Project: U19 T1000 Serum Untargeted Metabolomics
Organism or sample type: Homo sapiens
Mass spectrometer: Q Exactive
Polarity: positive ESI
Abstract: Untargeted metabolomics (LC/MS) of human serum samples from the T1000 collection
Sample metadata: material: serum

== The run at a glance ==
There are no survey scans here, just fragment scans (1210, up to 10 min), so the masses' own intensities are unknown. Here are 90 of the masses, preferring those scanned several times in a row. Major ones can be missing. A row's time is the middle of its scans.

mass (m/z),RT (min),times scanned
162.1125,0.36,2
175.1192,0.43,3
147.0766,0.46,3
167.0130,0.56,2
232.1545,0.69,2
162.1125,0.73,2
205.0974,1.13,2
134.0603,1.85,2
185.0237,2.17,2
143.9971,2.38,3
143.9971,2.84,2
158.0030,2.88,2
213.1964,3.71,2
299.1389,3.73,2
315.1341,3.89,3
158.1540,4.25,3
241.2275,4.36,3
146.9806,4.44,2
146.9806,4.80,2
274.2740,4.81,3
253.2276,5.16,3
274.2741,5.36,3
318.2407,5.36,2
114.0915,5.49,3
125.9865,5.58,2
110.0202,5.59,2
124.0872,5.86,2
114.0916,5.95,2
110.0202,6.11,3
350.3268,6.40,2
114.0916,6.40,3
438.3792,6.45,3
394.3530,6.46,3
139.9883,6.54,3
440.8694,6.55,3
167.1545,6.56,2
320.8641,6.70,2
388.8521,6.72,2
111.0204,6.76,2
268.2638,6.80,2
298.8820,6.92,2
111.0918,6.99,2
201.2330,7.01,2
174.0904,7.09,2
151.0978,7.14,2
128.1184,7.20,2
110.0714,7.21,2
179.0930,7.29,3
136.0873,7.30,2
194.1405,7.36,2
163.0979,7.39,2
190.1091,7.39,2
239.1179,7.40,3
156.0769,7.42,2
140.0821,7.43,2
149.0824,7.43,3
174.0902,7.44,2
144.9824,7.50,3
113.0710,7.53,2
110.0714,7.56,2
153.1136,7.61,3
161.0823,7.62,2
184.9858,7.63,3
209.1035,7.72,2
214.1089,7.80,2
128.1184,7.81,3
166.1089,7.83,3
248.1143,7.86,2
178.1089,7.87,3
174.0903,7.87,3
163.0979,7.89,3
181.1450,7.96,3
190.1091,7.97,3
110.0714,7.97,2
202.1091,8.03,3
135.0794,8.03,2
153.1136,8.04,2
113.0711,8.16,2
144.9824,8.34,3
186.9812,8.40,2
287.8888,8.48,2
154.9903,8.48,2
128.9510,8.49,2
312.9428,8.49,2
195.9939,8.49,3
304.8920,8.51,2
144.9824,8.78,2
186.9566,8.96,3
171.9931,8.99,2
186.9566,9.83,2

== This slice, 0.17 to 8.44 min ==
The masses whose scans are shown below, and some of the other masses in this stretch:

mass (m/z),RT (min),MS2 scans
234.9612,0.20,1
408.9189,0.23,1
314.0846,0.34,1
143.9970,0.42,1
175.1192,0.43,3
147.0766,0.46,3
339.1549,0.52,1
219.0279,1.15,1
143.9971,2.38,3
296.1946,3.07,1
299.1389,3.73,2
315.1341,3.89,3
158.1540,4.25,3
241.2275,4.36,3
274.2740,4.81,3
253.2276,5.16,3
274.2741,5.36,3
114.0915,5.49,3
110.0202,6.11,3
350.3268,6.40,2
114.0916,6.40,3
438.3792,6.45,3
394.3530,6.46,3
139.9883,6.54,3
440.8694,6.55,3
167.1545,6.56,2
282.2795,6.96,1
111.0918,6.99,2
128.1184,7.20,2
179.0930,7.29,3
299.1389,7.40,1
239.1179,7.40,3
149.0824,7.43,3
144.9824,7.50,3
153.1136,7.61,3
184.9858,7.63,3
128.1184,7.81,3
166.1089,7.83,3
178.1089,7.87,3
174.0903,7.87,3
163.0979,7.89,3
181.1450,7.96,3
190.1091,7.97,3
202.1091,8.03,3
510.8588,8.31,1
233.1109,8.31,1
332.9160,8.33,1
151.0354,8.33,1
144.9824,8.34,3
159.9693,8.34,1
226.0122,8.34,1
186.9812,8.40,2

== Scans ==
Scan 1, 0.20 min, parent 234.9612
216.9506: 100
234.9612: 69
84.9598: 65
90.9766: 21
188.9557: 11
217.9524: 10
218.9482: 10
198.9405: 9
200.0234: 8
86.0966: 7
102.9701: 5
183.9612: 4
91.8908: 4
Reads as inorganic or metal-containing ion.

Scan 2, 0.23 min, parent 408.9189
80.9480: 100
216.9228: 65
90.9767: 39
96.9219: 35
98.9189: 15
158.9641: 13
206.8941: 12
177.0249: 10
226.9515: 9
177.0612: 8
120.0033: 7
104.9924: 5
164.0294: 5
Reads as inorganic or metal-containing ion.

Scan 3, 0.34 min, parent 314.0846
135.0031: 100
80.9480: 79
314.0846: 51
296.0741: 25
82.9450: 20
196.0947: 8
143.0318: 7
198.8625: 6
Mass differences fit H2O to 296.0741. Composition C11H17NNaO8+; not identified further. Another ion of the same compound would help confirm this. Much of the strong signal is not assigned to this ion.

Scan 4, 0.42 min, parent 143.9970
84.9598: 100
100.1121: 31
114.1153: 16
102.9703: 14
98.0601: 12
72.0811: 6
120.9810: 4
Not annotated.

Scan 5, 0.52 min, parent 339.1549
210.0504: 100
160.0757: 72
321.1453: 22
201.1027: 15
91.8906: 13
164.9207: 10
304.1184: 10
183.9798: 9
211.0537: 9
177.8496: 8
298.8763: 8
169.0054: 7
Mass differences fit H2O to 321.1453. C16H23N2O6+; most likely C16H22N2O6 as [M+H]+. No structure assigned.

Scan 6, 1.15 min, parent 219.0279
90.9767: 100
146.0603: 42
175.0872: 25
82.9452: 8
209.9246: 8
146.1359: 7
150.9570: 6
Best ion formula, uncertain: C7H8KN4O2+. Another ion of the same compound would help confirm this. Much of the strong signal is not assigned to this ion.

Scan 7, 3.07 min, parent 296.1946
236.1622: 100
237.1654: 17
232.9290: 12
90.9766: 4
Best ion formula, uncertain: C13H27N3NaO3+. Another ion of the same compound would help confirm this.

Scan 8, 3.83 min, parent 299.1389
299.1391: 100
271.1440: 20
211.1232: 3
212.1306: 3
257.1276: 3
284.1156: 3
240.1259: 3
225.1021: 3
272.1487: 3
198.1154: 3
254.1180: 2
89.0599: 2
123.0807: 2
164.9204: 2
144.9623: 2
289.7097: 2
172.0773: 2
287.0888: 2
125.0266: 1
Mass differences fit CO to 271.1440, C2H2O to 257.1276, CH3NO to 254.1180. C17H19N2O3+; most likely C17H18N2O3 as [M+H]+. No structure assigned. A better scan would help confirm this.

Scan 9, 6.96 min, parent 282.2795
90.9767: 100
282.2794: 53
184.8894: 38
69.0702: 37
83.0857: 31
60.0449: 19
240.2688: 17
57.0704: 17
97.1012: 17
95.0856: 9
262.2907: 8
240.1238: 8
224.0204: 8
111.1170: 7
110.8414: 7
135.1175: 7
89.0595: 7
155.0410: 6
Mass differences fit C2H2O to 240.2688. Composition C18H36NO+; not identified further.

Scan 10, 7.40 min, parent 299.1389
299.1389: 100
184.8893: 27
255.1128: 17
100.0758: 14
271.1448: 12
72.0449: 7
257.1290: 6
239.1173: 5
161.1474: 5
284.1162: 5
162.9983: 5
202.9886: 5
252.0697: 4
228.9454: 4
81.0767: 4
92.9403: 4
Mass differences fit CO to 271.1448, C2H2O to 257.1290, C2H4O2 to 239.1173. Best ion formula, uncertain: C17H19N2O3+. A better scan would help confirm this.

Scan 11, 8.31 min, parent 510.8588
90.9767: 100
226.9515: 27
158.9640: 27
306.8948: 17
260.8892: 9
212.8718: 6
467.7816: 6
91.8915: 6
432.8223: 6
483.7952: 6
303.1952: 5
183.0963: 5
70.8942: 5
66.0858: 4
Reads as inorganic or metal-containing ion.

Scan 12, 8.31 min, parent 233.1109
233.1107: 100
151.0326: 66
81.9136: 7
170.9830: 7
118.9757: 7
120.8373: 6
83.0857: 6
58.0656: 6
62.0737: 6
Tentatively N-Cyclohexyl-1,3-benzothiazol-2-amine, c1ccc2sc(NC3CCCCC3)nc2c1 or a related isomer (C13H16N2S, [M+H]+).
Chance of each structure for C13H16N2S [M+H]+:
- N-Cyclohexyl-1,3-benzothiazol-2-amine, c1ccc2sc(NC3CCCCC3)nc2c1: 0.21
- something else: 0.79

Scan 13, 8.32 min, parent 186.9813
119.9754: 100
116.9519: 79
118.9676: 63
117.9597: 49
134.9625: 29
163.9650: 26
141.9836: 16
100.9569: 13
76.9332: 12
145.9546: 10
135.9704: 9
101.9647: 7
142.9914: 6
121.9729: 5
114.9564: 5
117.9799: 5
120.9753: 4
Reads as inorganic or metal-containing ion.

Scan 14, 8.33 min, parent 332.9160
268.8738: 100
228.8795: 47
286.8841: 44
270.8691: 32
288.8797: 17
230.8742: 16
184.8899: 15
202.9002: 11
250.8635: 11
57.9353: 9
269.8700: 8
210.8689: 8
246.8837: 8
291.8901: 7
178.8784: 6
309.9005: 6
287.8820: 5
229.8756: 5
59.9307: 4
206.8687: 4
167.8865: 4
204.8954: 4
Reads as inorganic or metal-containing ion.

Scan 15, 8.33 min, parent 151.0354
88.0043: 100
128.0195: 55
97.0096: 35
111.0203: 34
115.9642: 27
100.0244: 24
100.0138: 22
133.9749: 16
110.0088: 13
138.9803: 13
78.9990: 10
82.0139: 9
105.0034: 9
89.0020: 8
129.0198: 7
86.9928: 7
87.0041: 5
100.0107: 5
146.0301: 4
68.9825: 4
Likely magnesium adduct ion: MgC5H7N2O2+. A better scan would help confirm this.

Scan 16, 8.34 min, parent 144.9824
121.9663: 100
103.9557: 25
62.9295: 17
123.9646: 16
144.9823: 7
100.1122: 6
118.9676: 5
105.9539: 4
Reads as inorganic or metal-containing ion.

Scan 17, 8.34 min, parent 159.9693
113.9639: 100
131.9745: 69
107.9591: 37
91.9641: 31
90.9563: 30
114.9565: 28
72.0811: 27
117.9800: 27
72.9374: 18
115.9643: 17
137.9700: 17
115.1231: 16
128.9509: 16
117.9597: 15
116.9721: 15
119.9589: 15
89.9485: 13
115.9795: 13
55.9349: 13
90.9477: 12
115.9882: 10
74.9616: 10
Reads as inorganic or metal-containing ion.

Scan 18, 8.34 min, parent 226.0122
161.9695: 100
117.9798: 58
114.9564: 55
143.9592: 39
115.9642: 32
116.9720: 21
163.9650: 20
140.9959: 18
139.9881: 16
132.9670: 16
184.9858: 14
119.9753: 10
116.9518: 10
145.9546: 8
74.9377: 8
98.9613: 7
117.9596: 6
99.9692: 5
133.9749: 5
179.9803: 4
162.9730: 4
Reads as inorganic or metal-containing ion.

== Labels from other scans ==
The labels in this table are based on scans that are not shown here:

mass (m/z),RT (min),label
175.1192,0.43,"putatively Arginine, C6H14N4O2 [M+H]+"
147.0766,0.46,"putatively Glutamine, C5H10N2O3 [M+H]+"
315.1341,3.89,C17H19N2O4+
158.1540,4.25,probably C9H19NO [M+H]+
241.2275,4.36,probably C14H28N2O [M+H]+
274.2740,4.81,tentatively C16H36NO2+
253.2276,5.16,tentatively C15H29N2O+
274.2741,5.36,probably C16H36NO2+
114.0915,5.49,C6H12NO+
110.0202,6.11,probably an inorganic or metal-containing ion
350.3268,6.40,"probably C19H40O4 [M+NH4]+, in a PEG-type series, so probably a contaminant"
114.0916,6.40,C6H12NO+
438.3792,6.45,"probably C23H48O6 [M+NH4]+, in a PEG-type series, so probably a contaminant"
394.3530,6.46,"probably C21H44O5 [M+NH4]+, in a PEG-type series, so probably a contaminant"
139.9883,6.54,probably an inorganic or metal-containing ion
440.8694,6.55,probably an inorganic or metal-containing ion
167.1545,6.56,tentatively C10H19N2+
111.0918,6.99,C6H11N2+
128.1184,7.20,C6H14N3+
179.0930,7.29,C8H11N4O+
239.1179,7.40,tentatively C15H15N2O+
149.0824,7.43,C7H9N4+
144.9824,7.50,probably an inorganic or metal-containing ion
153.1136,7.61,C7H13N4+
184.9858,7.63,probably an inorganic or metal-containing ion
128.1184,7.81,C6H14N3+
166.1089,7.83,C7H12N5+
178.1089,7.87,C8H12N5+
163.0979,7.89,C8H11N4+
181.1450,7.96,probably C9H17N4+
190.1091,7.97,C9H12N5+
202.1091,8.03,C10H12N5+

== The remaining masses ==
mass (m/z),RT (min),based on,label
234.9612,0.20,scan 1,probably an inorganic or metal-containing ion
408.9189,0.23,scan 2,probably an inorganic or metal-containing ion
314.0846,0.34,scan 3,probably C11H17NNaO8+ (the spectrum may be mixed)
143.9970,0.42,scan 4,not assigned
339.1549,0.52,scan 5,probably C16H22N2O6 [M+H]+
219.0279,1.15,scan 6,tentatively C7H8KN4O2+ (the spectrum may be mixed)
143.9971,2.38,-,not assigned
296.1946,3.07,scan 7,tentatively C13H27N3NaO3+
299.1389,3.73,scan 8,probably C17H18N2O3 [M+H]+
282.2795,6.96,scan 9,probably C18H36NO+
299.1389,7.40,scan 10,tentatively C17H19N2O3+
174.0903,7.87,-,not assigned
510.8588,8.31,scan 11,probably an inorganic or metal-containing ion
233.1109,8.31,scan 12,"tentatively N-Cyclohexyl-1,3-benzothiazol-2-amine or an isomer, C13H16N2S [M+H]+, usually a lab contaminant"
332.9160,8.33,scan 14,probably an inorganic or metal-containing ion
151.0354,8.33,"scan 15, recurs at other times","probably a magnesium adduct ion (perhaps background, or a peak's tail)"
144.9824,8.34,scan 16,probably an inorganic or metal-containing ion
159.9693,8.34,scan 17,probably an inorganic or metal-containing ion
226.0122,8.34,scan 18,probably an inorganic or metal-containing ion
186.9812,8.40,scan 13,probably an inorganic or metal-containing ion